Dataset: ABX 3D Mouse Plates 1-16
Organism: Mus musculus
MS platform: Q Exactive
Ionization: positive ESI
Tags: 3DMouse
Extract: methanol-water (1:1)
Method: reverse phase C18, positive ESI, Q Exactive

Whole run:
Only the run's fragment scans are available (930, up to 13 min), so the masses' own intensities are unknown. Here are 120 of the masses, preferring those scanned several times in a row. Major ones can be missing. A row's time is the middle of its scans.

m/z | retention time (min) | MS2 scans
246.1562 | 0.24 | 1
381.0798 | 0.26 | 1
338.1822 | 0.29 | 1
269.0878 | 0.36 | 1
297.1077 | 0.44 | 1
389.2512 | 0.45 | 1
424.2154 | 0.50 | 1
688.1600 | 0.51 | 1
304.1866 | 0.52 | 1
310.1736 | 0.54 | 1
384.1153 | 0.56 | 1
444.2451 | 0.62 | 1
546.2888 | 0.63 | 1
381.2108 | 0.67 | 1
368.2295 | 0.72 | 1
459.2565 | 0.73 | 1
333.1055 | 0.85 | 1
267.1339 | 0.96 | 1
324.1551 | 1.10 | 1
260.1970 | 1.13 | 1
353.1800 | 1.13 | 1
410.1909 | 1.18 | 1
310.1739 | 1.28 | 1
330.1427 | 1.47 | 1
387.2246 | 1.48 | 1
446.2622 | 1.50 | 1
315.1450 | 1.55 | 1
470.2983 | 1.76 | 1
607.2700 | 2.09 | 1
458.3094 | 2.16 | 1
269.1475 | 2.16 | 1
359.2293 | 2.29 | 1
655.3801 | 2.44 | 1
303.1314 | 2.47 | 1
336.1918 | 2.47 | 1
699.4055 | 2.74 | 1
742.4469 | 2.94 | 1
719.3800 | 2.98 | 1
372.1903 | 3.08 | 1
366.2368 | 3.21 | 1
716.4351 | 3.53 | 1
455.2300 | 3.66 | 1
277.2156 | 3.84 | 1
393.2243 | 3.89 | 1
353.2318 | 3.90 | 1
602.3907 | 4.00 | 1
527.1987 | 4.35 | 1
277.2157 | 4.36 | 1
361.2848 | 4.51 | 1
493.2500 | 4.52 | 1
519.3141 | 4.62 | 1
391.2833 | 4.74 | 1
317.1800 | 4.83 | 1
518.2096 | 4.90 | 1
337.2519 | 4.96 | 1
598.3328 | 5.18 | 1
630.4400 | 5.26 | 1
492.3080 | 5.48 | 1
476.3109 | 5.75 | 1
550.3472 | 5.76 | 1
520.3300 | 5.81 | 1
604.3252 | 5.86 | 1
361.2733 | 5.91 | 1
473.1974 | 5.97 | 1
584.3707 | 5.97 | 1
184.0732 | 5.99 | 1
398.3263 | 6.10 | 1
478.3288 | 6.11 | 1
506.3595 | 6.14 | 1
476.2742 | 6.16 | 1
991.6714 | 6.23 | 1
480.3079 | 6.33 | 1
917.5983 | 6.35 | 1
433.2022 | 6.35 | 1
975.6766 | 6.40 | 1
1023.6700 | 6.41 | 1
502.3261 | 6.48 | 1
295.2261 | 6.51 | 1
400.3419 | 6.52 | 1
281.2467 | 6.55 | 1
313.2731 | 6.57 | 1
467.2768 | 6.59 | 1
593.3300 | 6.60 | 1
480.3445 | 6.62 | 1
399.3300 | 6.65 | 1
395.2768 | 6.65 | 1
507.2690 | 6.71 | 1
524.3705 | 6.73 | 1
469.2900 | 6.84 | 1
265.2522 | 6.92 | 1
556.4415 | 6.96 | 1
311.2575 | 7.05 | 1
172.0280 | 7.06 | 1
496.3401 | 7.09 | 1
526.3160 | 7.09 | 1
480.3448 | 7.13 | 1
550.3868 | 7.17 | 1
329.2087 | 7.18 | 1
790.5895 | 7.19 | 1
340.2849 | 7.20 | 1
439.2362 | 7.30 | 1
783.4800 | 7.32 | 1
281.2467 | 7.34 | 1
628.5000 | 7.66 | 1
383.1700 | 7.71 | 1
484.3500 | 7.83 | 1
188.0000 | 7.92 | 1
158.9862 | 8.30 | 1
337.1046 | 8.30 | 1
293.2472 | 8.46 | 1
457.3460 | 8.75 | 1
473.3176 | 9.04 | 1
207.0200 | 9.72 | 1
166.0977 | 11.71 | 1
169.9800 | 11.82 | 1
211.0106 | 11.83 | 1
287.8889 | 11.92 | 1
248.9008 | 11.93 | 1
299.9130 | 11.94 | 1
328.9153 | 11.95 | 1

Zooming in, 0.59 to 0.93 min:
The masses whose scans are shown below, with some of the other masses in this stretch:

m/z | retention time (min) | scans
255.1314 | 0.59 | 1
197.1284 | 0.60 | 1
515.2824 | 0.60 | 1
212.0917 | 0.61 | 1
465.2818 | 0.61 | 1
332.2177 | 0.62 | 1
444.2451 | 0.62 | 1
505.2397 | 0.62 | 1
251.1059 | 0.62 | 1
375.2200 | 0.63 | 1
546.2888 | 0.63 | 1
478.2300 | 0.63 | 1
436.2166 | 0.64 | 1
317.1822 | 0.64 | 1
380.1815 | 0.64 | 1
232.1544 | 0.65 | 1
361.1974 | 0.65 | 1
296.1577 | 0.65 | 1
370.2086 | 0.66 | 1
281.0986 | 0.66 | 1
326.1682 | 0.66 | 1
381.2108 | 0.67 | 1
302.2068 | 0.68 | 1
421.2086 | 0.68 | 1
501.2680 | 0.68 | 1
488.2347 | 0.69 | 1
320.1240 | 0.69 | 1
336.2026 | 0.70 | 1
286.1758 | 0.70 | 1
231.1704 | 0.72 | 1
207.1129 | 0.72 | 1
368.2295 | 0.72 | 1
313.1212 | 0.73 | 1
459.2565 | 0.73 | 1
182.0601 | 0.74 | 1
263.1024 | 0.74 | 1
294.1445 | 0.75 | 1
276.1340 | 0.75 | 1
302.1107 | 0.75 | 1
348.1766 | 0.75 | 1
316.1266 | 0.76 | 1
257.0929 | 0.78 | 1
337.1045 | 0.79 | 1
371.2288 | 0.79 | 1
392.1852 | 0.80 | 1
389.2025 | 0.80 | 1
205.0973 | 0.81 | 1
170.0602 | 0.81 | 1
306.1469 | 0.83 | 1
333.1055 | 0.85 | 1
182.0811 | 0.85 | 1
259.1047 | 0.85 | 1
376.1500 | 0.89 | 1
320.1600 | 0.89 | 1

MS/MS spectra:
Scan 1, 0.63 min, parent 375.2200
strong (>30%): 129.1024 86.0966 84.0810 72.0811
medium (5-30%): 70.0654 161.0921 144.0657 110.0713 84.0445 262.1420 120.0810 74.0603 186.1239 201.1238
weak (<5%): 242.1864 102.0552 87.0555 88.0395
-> Small ions: 161.0921 C6H13N2O3+, 144.0657 C6H10NO3+, 129.1024 C6H13N2O+, 120.0810 C8H10N+, 110.0713 C5H8N3+, 86.0966 C5H12N+, 84.0810 C5H10N+, 84.0445 C4H6NO+, 74.0603 C3H8NO+, 72.0811 C4H10N+, 70.0654 C4H8N+. Often a marker: 86.0966 (leucine or isoleucine immonium), 84.0810 (lysine or pipecolate immonium), 70.0654 (proline immonium); isomers are possible.

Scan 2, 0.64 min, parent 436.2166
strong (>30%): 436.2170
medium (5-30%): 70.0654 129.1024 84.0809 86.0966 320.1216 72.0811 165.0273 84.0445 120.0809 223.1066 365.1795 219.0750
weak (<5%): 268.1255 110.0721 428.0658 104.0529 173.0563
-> Likely formula C18H31N5O6 ([M+Na]+, ion C18H31N5NaO6+). This scan alone may not settle the call. Estimated probability 0.91.
Possible structures for C18H31N5O6 [M+Na]+ (probability):
0.14 CC(C)CC(N)C(=O)NC(CC(N)=O)C(=O)N1CCCC1C(=O)NC(C)C(=O)O (in silico)
0.06 CCC(C)C(N)C(=O)NC(CC(N)=O)C(=O)N1CCCC1C(=O)NC(C)C(=O)O (in silico)
0.80 not listed
Assigned peaks:
70.0654 C4H8N+
72.0811 C4H10N+
84.0445 C4H6NO+
84.0809 C5H10N+
86.0966 C5H12N+
110.0721 C5H8N3+
120.0809 C8H10N+
129.1024 C6H13N2O+
165.0273 C5H6N2NaO3+
173.0563 C6H9N2O4+
219.0750 C9H12N2NaO3+
268.1255 C7H18N5O6+ (loss of C11H13Na)
320.1216 C13H19N3NaO5+ (loss of C5H12N2O)
365.1795 C15H26N4NaO5+ (loss of C3H5NO)
436.2170 C18H31N5NaO6+ precursor

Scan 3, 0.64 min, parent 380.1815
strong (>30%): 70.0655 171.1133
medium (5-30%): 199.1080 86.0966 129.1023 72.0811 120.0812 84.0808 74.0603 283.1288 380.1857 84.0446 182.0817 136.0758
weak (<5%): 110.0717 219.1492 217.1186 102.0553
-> [M+H]+ of C18H25N3O6; probably Pro-Thr-Tyr, CC(O)C(NC(=O)C1CCCN1)C(=O)NC(Cc1ccc(O)cc1)C(=O)O or a near isomer. Estimated probability 0.77.
Assigned peaks:
70.0655 C4H8N+
72.0811 C4H10N+
74.0603 C3H8NO+
84.0446 C4H6NO+
84.0808 C5H10N+
86.0966 C5H12N+
110.0717 C5H8N3+
120.0812 C8H10N+
129.1023 C6H13N2O+
136.0758 C8H10NO+
171.1133 C8H15N2O2+
182.0817 C9H12NO3+ (loss of C9H14N2O3)
199.1080 C9H15N2O3+ (loss of C9H11NO3)
283.1288 C13H19N2O5+ (loss of C5H7NO)
380.1857 C18H26N3O6+ precursor

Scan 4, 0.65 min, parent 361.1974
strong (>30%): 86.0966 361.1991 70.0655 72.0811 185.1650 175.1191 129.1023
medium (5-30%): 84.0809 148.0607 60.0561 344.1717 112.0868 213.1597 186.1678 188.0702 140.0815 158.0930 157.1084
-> Ion formula probably C17H25N6O3+. Estimated probability 0.69.
Possible structures for C17H24N6O3 [M+H]+ (probability):
0.39 N=C(N)NCCCC(N)C(=O)NC(Cc1c[nH]c2ccccc12)C(=O)O
0.03 tryptophylarginine, NC(N)=NCCCC(NC(=O)C(N)Cc1c[nH]c2ccccc12)C(=O)O
0.58 not listed
Assigned peaks:
70.0655 C4H8N+
72.0811 C4H10N+
84.0809 C5H10N+
86.0966 C5H12N+
112.0868 C5H10N3+
129.1023 C6H13N2O+
140.0815 C6H10N3O+
157.1084 C6H13N4O+
158.0930 C6H12N3O2+
175.1191 C6H15N4O2+ (loss of C11H10N2O)
185.1650 C10H21N2O+ (loss of C7H4N4O2)
188.0702 C11H10NO2+ (loss of C6H15N5O)
213.1597 C11H21N2O2+ (loss of C6H4N4O)
344.1717 C17H22N5O3+ (loss of NH3)
361.1991 C17H25N6O3+ precursor

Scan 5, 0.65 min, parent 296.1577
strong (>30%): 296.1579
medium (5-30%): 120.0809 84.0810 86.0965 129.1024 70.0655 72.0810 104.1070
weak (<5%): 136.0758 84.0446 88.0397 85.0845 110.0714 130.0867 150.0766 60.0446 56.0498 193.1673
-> Likely formula C12H23N3O4 ([M+Na]+, ion C12H23N3NaO4+). This ion alone may not settle the call. Estimated probability 0.88.
Assigned peaks:
56.0498 C3H6N+
60.0446 C2H6NO+
70.0655 C4H8N+
72.0810 C4H10N+
84.0446 C4H6NO+
84.0810 C5H10N+
86.0965 C5H12N+
88.0397 C3H6NO2+
104.1070 C5H14NO+ (loss of C7H9N2NaO3)
110.0714 C5H8N3+ (loss of C7H15NaO4)
120.0809 C8H10N+
129.1024 C6H13N2O+ (loss of C6H10NNaO3)
130.0867 C6H12NO2+ (loss of C6H11N2NaO2)
136.0758 C8H10NO+
150.0766 C5H12NO4+ (loss of C7H11N2Na)
193.1673 C10H22N2Na+ (loss of C2HNO4)
296.1579 C12H23N3NaO4+ precursor

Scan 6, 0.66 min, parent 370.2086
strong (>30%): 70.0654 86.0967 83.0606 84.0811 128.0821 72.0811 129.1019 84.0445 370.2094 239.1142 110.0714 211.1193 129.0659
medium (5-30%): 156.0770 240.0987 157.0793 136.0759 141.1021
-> Ion formula probably C16H28N5O5+. Estimated probability 0.89.
Assigned peaks:
70.0654 C4H8N+
72.0811 C4H10N+
83.0606 C4H7N2+
84.0445 C4H6NO+
84.0811 C5H10N+
86.0967 C5H12N+
110.0714 C5H8N3+
128.0821 C5H10N3O+
129.0659 C5H9N2O2+
129.1019 C6H13N2O+
136.0759 C8H10NO+
141.1021 C7H13N2O+
156.0770 C6H10N3O2+
211.1193 C9H15N4O2+ (loss of C7H13NO3)
239.1142 C10H15N4O3+ (loss of C6H13NO2)
240.0987 C10H14N3O4+ (loss of C6H14N2O)
370.2094 C16H28N5O5+ precursor

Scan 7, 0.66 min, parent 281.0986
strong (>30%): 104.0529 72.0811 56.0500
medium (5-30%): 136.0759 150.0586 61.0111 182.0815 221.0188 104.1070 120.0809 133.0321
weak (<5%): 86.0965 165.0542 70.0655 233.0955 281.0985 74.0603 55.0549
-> [M+H]+ of C10H20N2O3S2; a weak lead is H-met-met-oh, CSCCC(N)C(=O)NC(CCSC)C(=O)O or something close to it. Estimated probability 0.58.
Assigned peaks:
56.0500 C3H6N+
61.0111 C2H5S+
70.0655 C4H8N+
72.0811 C4H10N+
86.0965 C5H12N+ (loss of C5H9NO3S2)
104.0529 C4H10NS+ (loss of C6H11NO3S)
104.1070 C5H14NO+ (loss of C5H7NO2S2)
120.0809 C8H10N+
133.0321 C5H9O2S+ (loss of C5H12N2OS)
136.0759 C8H10NO+
150.0586 C5H12NO2S+ (loss of C5H9NOS)
233.0955 C9H17N2O3S+ (loss of CH4S)
281.0985 C10H21N2O3S2+ precursor

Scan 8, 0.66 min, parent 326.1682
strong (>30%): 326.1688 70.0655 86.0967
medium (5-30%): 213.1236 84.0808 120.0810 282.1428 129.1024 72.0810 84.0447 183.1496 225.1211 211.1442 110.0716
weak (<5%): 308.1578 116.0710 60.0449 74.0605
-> Likely formula C13H25N3O5 ([M+Na]+, ion C13H25N3NaO5+). Estimated probability 0.71.
Assigned peaks:
60.0449 C2H6NO+
70.0655 C4H8N+
72.0810 C4H10N+
74.0605 C3H8NO+
84.0447 C4H6NO+
84.0808 C5H10N+
86.0967 C5H12N+
110.0716 C5H8N3+
116.0710 C5H10NO2+
120.0810 C8H10N+
129.1024 C6H13N2O+ (loss of C7H12NNaO4)
183.1496 C10H19N2O+ (loss of C3H6NNaO4)
211.1442 C11H19N2O2+ (loss of C2H6NNaO3)
213.1236 C10H17N2O3+ (loss of C3H8NNaO2)
225.1211 C9H18N2NaO3+ (loss of C4H7NO2)
282.1428 C11H21N3NaO4+ (loss of C2H4O)
308.1578 C13H23N3NaO4+ (loss of H2O)
326.1688 C13H25N3NaO5+ precursor

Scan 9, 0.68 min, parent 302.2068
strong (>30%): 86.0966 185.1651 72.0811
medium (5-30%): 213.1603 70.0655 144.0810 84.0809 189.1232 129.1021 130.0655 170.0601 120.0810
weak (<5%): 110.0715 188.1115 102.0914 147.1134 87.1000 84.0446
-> [M+H]+ of C14H27N3O4; a weak lead is Ile-Val-Ala, CCC(C)C(N)C(=O)NC(C(=O)NC(C)C(=O)O)C(C)C or something close to it. Estimated probability 0.51.
Possible structures for C14H27N3O4 [M+H]+ (probability):
0.24 Ile-Val-Ala, CCC(C)C(N)C(=O)NC(C(=O)NC(C)C(=O)O)C(C)C
0.04 Val-Ile-Ala, CCC(C)C(NC(=O)C(N)C(C)C)C(=O)NC(C)C(=O)O
0.03 Leu-Val-Ala, CC(C)CC(N)C(=O)NC(C(=O)NC(C)C(=O)O)C(C)C
0.69 not listed
Assigned peaks:
70.0655 C4H8N+
72.0811 C4H10N+
84.0809 C5H10N+
86.0966 C5H12N+
110.0715 C5H8N3+ (loss of C9H20O4)
120.0810 C8H10N+
129.1021 C6H13N2O+ (loss of C8H15NO3)
130.0655 C9H8N+
144.0810 C10H10N+
185.1651 C10H21N2O+ (loss of C4H7NO3)
189.1232 C8H17N2O3+ (loss of C6H11NO)
213.1603 C11H21N2O2+ (loss of C3H7NO2)

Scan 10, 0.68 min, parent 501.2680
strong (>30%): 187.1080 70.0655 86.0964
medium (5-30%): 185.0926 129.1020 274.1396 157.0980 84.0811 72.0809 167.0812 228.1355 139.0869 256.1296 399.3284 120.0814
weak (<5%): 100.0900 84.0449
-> Ion formula probably C21H37N6O8+. Estimated probability 0.62. Likely class: Polypeptides.
Assigned peaks:
70.0655 C4H8N+
72.0809 C4H10N+
84.0449 C4H6NO+
84.0811 C5H10N+
86.0964 C5H12N+
120.0814 C8H10N+
129.1020 C6H13N2O+
139.0869 C7H11N2O+
157.0980 C7H13N2O2+
167.0812 C8H11N2O2+
185.0926 C8H13N2O3+
187.1080 C8H15N2O3+
256.1296 C11H18N3O4+
274.1396 C11H20N3O5+

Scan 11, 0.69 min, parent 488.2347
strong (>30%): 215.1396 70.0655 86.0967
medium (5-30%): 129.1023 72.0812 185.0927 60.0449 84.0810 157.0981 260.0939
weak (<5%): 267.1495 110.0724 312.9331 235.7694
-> Likely formula C20H33N5O9 ([M+H]+, ion C20H34N5O9+). Estimated probability 0.77.
Assigned peaks:
60.0449 C2H6NO+
70.0655 C4H8N+
72.0812 C4H10N+
84.0810 C5H10N+
86.0967 C5H12N+
129.1023 C6H13N2O+
157.0981 C7H13N2O2+
185.0927 C8H13N2O3+
215.1396 C10H19N2O3+
260.0939 C15H10N5+
267.1495 C17H19N2O+

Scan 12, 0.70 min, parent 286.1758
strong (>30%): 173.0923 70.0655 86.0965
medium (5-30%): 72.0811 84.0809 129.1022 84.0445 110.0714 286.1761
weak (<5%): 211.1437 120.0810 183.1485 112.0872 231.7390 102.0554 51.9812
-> Elutes with scan 8, and together they fit one molecule, C13H25N3O5, as [M+Na]+ there and [M+H-H2O]+ here. Going by this scan only: [M+H]+ of C13H23N3O4; a weak lead is Ile-Pro-Gly, CCC(C)C(N)C(=O)N1CCCC1C(=O)NCC(=O)O or something close to it. Estimated probability 0.50.
Assigned peaks:
70.0655 C4H8N+
72.0811 C4H10N+
84.0445 C4H6NO+
84.0809 C5H10N+
86.0965 C5H12N+
110.0714 C5H8N3+ (loss of C8H16O4)
120.0810 C8H10N+ (loss of C5H14N2O4)
129.1022 C6H13N2O+ (loss of C7H11NO3)
173.0923 C7H13N2O3+ (loss of C6H11NO)
183.1485 C10H19N2O+ (loss of C3H5NO3)
211.1437 C11H19N2O2+ (loss of C2H5NO2)
286.1761 C13H24N3O4+ precursor

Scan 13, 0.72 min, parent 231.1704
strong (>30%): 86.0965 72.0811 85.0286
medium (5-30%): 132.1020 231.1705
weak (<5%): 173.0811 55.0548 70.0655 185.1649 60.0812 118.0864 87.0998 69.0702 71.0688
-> [M+H]+ of C11H22N2O3; a weak lead is ValylIsoleucine, CCC(C)C(NC(=O)C(N)C(C)C)C(=O)O or something close to it. Estimated probability 0.54. Likely class: Carboxylic acids and derivatives.
Assigned peaks:
72.0811 C4H10N+ (loss of C7H13NO3)
85.0286 C4H5O2+ (loss of C7H18N2O)
86.0965 C5H12N+ (loss of C6H11NO3)
132.1020 C6H14NO2+ (loss of C5H9NO)
231.1705 C11H23N2O3+ precursor

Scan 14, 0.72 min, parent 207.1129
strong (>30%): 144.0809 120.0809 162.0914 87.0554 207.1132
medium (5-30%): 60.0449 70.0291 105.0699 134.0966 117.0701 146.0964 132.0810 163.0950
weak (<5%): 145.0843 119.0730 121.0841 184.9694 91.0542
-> Likely formula C11H14N2O2 ([M+H]+, ion C11H15N2O2+). Estimated probability 0.90.
Possible structures for C11H14N2O2 [M+H]+ (probability):
0.14 NC(=O)C1COC(c2ccccc2)CN1 (in silico)
0.86 not listed
Assigned peaks:
60.0449 C2H6NO+ (loss of C9H9NO)
70.0291 C3H4NO+ (loss of C8H11NO)
87.0554 C3H7N2O+ (loss of C8H8O)
105.0699 C8H9+ (loss of C3H6N2O2)
117.0701 C9H9+ (loss of C2H6N2O2)
120.0809 C8H10N+ (loss of C3H5NO2)
132.0810 C9H10N+ (loss of C2H5NO2)
134.0966 C9H12N+ (loss of C2H3NO2)
144.0809 C10H10N+ (loss of CH5NO2)
146.0964 C10H12N+ (loss of CH3NO2)
162.0914 C10H12NO+ (loss of CH3NO)
207.1132 C11H15N2O2+ precursor

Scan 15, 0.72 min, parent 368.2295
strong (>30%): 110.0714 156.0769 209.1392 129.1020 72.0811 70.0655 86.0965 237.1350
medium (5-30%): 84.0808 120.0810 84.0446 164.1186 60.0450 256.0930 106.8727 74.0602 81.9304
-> [M+H]+ of C17H29N5O4; a weak lead is CC(C)CC(N)C(=O)NC(Cc1cnc[nH]1)C(=O)NC(C(=O)O)C(C)C or something close to it. Estimated probability 0.51.
Assigned peaks:
60.0450 C2H6NO+
70.0655 C4H8N+
72.0811 C4H10N+
74.0602 C3H8NO+
84.0446 C4H6NO+
84.0808 C5H10N+
86.0965 C5H12N+
110.0714 C5H8N3+
120.0810 C8H10N+
129.1020 C6H13N2O+
156.0769 C6H10N3O2+
164.1186 C9H14N3+
209.1392 C10H17N4O+ (loss of C7H13NO3)
237.1350 C11H17N4O2+ (loss of C6H13NO2)

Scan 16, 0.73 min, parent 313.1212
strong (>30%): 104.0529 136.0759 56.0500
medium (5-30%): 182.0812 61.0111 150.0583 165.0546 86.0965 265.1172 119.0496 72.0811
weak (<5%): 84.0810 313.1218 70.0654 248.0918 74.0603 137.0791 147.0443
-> [M+H]+ of C14H20N2O4S; probably Methionyl-tyrosine, CSCCC(N)C(=O)NC(Cc1ccc(O)cc1)C(=O)O or a near isomer. Estimated probability 0.75.
Assigned peaks:
56.0500 C3H6N+
61.0111 C2H5S+
72.0811 C4H10N+
84.0810 C5H10N+
86.0965 C5H12N+
104.0529 C4H10NS+
119.0496 C8H7O+ (loss of C6H14N2O3S)
136.0759 C8H10NO+ (loss of C6H11NO3S)
150.0583 C5H12NO2S+ (loss of C9H9NO2)
165.0546 C9H9O3+ (loss of C5H12N2OS)
182.0812 C9H12NO3+ (loss of C5H9NOS)
313.1218 C14H21N2O4S+ precursor

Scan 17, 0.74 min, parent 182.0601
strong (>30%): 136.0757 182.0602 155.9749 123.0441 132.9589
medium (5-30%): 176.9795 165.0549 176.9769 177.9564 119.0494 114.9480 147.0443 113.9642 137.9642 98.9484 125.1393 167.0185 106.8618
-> Ion formula probably C12H8NO+. This ion alone may not settle the call. Much of the strong signal is not assigned to this ion.

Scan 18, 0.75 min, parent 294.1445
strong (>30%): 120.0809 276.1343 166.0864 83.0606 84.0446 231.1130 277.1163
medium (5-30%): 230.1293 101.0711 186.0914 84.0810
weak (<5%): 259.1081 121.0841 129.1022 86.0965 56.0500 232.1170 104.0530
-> [M+H]+ of C14H19N3O4; a weak lead is Gln-Phe, NC(=O)CCC(N)C(=O)NC(Cc1ccccc1)C(=O)O or something close to it. Estimated probability 0.69.
Assigned peaks:
83.0606 C4H7N2+
84.0446 C4H6NO+
84.0810 C5H10N+
101.0711 C4H9N2O+ (loss of C10H11NO3)
120.0809 C8H10N+ (loss of C6H10N2O4)
129.1022 C6H13N2O+ (loss of C8H7NO3)
166.0864 C9H12NO2+ (loss of C5H8N2O2)
186.0914 C12H12NO+ (loss of C2H8N2O3)
230.1293 C13H16N3O+ (loss of CH2O2 + H2O)
231.1130 C13H15N2O2+ (loss of CH5NO2)
259.1081 C14H15N2O3+ (loss of H2O + NH3)
276.1343 C14H18N3O3+ (loss of H2O)

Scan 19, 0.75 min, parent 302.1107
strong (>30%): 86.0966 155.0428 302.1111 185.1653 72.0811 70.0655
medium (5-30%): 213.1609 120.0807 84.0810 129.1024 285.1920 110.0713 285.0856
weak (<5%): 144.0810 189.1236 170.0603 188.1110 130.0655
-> [M+Na]+ of C13H17N3O4; a weak lead is Phe-Asn, NC(=O)CC(NC(=O)C(N)Cc1ccccc1)C(=O)O or something close to it. Estimated probability 0.56.
Assigned peaks:
70.0655 C4H8N+
72.0811 C4H10N+
84.0810 C5H10N+
86.0966 C5H12N+
110.0713 C5H8N3+ (loss of C8H9NaO4)
120.0807 C8H10N+ (loss of C5H7N2NaO4)
129.1024 C6H13N2O+ (loss of C7H4NNaO3)
130.0655 C9H8N+ (loss of C4H9N2NaO4)
144.0810 C10H10N+ (loss of C3H7N2NaO4)
155.0428 C4H8N2NaO3+ (loss of C9H9NO)
170.0603 C11H8NO+
285.0856 C13H14N2NaO4+ (loss of NH3)
302.1111 C13H17N3NaO4+ precursor

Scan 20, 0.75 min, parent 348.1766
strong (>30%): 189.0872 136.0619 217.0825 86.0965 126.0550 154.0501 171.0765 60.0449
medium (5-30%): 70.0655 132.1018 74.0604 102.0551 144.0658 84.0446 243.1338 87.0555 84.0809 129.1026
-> [M+H]+ of C14H25N3O7; a weak lead is Ser-Glu-Ile, CCC(C)C(NC(=O)C(CCC(=O)O)NC(=O)C(N)CO)C(=O)O or something close to it. Estimated probability 0.51.
Possible structures for C14H25N3O7 [M+H]+ (probability):
0.12 Ser-Glu-Ile, CCC(C)C(NC(=O)C(CCC(=O)O)NC(=O)C(N)CO)C(=O)O
0.12 Ser-Glu-Leu, CC(C)CC(NC(=O)C(CCC(=O)O)NC(=O)C(N)CO)C(=O)O
0.76 not listed
Assigned peaks:
60.0449 C2H6NO+
70.0655 C4H8N+
74.0604 C3H8NO+
84.0446 C4H6NO+
84.0809 C5H10N+
86.0965 C5H12N+
87.0555 C3H7N2O+
102.0551 C4H8NO2+
126.0550 C6H8NO2+
129.1026 C6H13N2O+
132.1018 C6H14NO2+
144.0658 C6H10NO3+
154.0501 C7H8NO3+ (loss of C7H18N2O4)
171.0765 C7H11N2O3+ (loss of C7H15NO4)
189.0872 C7H13N2O4+ (loss of C7H13NO3)
217.0825 C8H13N2O5+ (loss of C6H13NO2)
243.1338 C11H19N2O4+ (loss of C3H7NO3)

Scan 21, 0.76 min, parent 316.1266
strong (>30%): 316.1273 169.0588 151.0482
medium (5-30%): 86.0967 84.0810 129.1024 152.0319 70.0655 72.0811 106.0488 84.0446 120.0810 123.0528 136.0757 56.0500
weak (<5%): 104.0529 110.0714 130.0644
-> Appears at about the same time as scan 18, and together they fit one molecule, C14H19N3O4, as [M+H]+ there and [M+Na]+ here. From this scan alone: [M+Na]+ of C14H19N3O4; probably Phe-Gln, NC(=O)CCC(NC(=O)C(N)Cc1ccccc1)C(=O)O or a near isomer. Estimated probability 0.89. Likely class: Carboxylic acids and derivatives.
Assigned peaks:
56.0500 C3H6N+
70.0655 C4H8N+
72.0811 C4H10N+
84.0446 C4H6NO+
84.0810 C5H10N+
86.0967 C5H12N+
110.0714 C5H8N3+
120.0810 C8H10N+ (loss of C6H9N2NaO4)
123.0528 C4H8N2NaO+ (loss of C10H11NO3)
129.1024 C6H13N2O+ (loss of C8H6NNaO3)
130.0644 C9H8N+ (loss of C5H11N2NaO4)
136.0757 C8H10NO+ (loss of C6H9N2NaO3)
151.0482 C5H8N2NaO2+ (loss of C9H11NO2)
152.0319 C5H7NNaO3+ (loss of C9H12N2O)
169.0588 C5H10N2NaO3+ (loss of C9H9NO)
316.1273 C14H19N3NaO4+ precursor

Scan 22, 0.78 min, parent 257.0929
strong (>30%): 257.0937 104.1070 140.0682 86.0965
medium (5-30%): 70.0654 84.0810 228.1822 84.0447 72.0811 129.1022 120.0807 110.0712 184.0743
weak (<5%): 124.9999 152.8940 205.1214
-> Ion formula probably C9H18N2NaO3S+. This ion alone may not settle the call. Estimated probability 0.73.
Assigned peaks:
70.0654 C4H8N+ (loss of C5H10NNaO3S)
72.0811 C4H10N+ (loss of C5H8NNaO3S)
84.0447 C4H6NO+ (loss of C5H12NNaO2S)
84.0810 C5H10N+ (loss of C4H8NNaO3S)
86.0965 C5H12N+ (loss of C4H6NNaO3S)
104.1070 C5H14NO+ (loss of C4H4NNaO2S)
120.0807 C8H10N+
129.1022 C6H13N2O+ (loss of C3H5NaO2S)
140.0682 C5H11NNaO2+ (loss of C4H7NOS)
257.0937 C9H18N2NaO3S+ precursor

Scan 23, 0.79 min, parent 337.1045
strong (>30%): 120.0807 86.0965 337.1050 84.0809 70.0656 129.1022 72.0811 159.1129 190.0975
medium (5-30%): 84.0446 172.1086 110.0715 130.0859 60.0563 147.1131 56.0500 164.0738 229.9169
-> Small ions: 120.0807 C8H10N+, 110.0715 C5H8N3+, 86.0965 C5H12N+, 84.0809 C5H10N+, 84.0446 C4H6NO+, 72.0811 C4H10N+, 70.0656 C4H8N+, 56.0500 C3H6N+. Often a marker: 120.0807 (phenylalanine immonium), 86.0965 (leucine or isoleucine immonium), 84.0809 (lysine or pipecolate immonium); isomers are possible.

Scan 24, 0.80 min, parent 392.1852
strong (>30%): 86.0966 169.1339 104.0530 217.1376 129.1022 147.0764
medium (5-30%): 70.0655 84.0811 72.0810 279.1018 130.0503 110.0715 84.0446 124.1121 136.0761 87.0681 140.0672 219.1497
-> [M+H]+ of C16H29N3O6S; a weak lead is Leu-Met-Glu, CSCCC(NC(=O)C(N)CC(C)C)C(=O)NC(CCC(=O)O)C(=O)O or something close to it. Estimated probability 0.51.
Possible structures for C16H29N3O6S [M+H]+ (probability):
0.13 Leu-Met-Glu, CSCCC(NC(=O)C(N)CC(C)C)C(=O)NC(CCC(=O)O)C(=O)O
0.87 not listed
Assigned peaks:
70.0655 C4H8N+
72.0810 C4H10N+
84.0446 C4H6NO+
84.0811 C5H10N+
86.0966 C5H12N+
104.0530 C4H10NS+
110.0715 C5H8N3+
124.1121 C8H14N+
129.1022 C6H13N2O+
130.0503 C5H8NO3+
136.0761 C8H10NO+
147.0764 C5H11N2O3+
169.1339 C9H17N2O+
217.1376 C10H21N2OS+ (loss of C6H9NO5)
219.1497 C13H19N2O+
279.1018 C10H19N2O5S+ (loss of C6H11NO)

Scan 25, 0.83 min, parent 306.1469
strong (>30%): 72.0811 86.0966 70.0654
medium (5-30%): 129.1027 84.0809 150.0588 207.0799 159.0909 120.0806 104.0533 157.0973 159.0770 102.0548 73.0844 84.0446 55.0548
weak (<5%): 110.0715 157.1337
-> Ion formula probably C15H20N3O4+. Estimated probability 0.64.
Assigned peaks:
55.0548 C4H7+
70.0654 C4H8N+
72.0811 C4H10N+
84.0446 C4H6NO+
84.0809 C5H10N+
86.0966 C5H12N+
102.0548 C4H8NO2+
110.0715 C5H8N3+ (loss of C10H12O4)
120.0806 C8H10N+ (loss of C7H10N2O4)
129.1027 C6H13N2O+ (loss of C9H7NO3)
157.0973 C7H13N2O2+ (loss of C8H7NO2)
159.0770 C6H11N2O3+ (loss of C9H9NO)
159.0909 C10H11N2+ (loss of C5H9NO4)

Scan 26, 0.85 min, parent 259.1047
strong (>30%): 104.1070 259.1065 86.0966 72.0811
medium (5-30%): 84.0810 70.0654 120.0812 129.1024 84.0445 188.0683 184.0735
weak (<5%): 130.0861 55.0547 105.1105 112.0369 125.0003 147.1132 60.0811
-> Likely formula C12H16N2O3 ([M+Na]+, ion C12H16N2NaO3+). This ion alone may not settle the call. Estimated probability 0.86.
Assigned peaks:
55.0547 C4H7+
70.0654 C4H8N+ (loss of C8H8NNaO3)
72.0811 C4H10N+ (loss of C8H6NNaO3)
84.0445 C4H6NO+ (loss of C8H10NNaO2)
84.0810 C5H10N+ (loss of C7H6NNaO3)
86.0966 C5H12N+ (loss of C7H4NNaO3)
112.0369 C3H7NNaO2+ (loss of C9H9NO)
120.0812 C8H10N+ (loss of C4H6NNaO3)
129.1024 C6H13N2O+ (loss of C6H3NaO2)
130.0861 C6H12NO2+ (loss of C6H4NNaO)
188.0683 C9H11NNaO2+ (loss of C3H5NO)
259.1065 C12H16N2NaO3+ precursor

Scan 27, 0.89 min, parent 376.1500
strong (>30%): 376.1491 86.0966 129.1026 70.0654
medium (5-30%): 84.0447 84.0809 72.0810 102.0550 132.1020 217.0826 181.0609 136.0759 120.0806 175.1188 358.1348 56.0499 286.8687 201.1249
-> Ion formula probably C18H22N3O6+. This ion alone may not settle the call. Estimated probability 0.62.
Assigned peaks:
56.0499 C3H6N+
70.0654 C4H8N+
72.0810 C4H10N+
84.0447 C4H6NO+
84.0809 C5H10N+
86.0966 C5H12N+
102.0550 C4H8NO2+
120.0806 C8H10N+
129.1026 C6H13N2O+
132.1020 C6H14NO2+
136.0759 C8H10NO+
181.0609 C8H9N2O3+ (loss of C10H13NO3)
217.0826 C8H13N2O5+ (loss of C10H9NO)
376.1491 C18H22N3O6+ precursor

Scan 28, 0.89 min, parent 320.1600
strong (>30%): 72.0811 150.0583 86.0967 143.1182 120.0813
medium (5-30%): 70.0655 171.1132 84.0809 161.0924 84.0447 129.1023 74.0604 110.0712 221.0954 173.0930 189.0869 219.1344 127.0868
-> Ion formula probably C16H22N3O4+. This scan alone may not settle the call. Estimated probability 0.70.
Assigned peaks:
70.0655 C4H8N+
72.0811 C4H10N+
74.0604 C3H8NO+
84.0447 C4H6NO+
84.0809 C5H10N+
86.0967 C5H12N+
110.0712 C5H8N3+
120.0813 C8H10N+
127.0868 C6H11N2O+ (loss of C10H11NO3)
129.1023 C6H13N2O+ (loss of C10H9NO3)
143.1182 C7H15N2O+ (loss of C9H7NO3)
161.0924 C6H13N2O3+ (loss of C10H9NO)
171.1132 C8H15N2O2+ (loss of C8H7NO2)
173.0930 C7H13N2O3+ (loss of C9H9NO)
189.0869 C7H13N2O4+ (loss of C9H9N)
221.0954 C14H11N3+•

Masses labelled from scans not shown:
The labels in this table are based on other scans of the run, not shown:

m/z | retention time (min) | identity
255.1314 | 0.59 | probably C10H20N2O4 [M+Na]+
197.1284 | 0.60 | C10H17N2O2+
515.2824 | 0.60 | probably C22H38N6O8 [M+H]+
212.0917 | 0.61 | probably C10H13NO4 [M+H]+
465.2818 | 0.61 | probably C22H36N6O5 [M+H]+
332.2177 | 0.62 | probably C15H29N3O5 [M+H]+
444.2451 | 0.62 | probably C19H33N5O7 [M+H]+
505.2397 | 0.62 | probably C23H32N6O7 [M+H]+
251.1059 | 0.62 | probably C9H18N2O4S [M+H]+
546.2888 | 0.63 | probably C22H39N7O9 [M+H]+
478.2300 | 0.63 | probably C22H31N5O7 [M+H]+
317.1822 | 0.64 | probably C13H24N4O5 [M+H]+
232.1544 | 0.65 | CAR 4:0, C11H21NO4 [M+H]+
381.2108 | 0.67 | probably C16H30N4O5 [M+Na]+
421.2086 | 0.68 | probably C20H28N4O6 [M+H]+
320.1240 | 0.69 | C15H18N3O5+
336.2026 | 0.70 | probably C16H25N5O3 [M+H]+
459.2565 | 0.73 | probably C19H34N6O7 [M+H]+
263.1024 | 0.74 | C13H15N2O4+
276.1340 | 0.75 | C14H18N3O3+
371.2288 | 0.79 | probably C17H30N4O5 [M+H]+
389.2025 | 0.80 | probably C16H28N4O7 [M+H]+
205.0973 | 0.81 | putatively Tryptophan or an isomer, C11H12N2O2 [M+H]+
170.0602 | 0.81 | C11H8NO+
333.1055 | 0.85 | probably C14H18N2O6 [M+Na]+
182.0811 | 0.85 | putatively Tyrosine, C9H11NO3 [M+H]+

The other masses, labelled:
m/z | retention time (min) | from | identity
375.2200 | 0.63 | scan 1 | not assigned
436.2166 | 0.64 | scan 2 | probably C18H31N5O6 [M+Na]+
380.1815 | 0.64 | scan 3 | likely Pro-Thr-Tyr or an isomer, C18H25N3O6 [M+H]+
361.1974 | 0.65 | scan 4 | tentatively C17H25N6O3+
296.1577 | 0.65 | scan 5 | probably C12H23N3O4 [M+Na]+
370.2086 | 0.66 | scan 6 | tentatively C16H28N5O5+
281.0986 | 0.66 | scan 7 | tentatively H-met-met-oh or an isomer, C10H20N2O3S2 [M+H]+
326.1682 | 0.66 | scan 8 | probably C13H25N3O5 [M+Na]+
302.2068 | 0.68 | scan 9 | tentatively Ile-Val-Ala or an isomer, C14H27N3O4 [M+H]+
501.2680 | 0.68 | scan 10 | tentatively C21H37N6O8+
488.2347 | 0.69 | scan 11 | probably C20H33N5O9 [M+H]+
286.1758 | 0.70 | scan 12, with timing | tentatively Ile-Pro-Gly or an isomer, C13H23N3O4 [M+H]+, though it may just be [M+H-H2O]+ of the molecule that gives 326.1682 (C13H25N3O5)
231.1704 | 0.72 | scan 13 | tentatively ValylIsoleucine or an isomer, C11H22N2O3 [M+H]+
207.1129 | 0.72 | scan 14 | probably C11H14N2O2 [M+H]+
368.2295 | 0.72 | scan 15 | tentatively CC(C)CC(N)C(=O)NC(Cc1cnc[nH]1)C(=O)NC(C(=O)O)C(C)C or an isomer, C17H29N5O4 [M+H]+
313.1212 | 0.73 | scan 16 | likely Methionyl-tyrosine or an isomer, C14H20N2O4S [M+H]+
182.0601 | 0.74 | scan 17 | tentatively C12H8NO+ (the spectrum may be mixed)
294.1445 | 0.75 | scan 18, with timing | tentatively Gln-Phe or an isomer, C14H19N3O4 [M+H]+, though it may just be [M+H]+ of the molecule that gives 316.1266 (likely Phe-Gln or an isomer)
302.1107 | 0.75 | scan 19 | tentatively Phe-Asn or an isomer, C13H17N3O4 [M+Na]+
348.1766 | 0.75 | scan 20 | tentatively Ser-Glu-Ile or an isomer, C14H25N3O7 [M+H]+
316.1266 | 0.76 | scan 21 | likely Phe-Gln or an isomer, C14H19N3O4 [M+Na]+
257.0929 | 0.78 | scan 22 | tentatively C9H18N2NaO3S+
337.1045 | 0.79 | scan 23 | not assigned
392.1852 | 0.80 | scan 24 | tentatively Leu-Met-Glu or an isomer, C16H29N3O6S [M+H]+
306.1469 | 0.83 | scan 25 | tentatively C15H20N3O4+
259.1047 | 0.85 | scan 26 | probably C12H16N2O3 [M+Na]+
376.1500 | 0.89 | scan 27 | tentatively C18H22N3O6+
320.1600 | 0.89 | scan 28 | tentatively C16H22N3O4+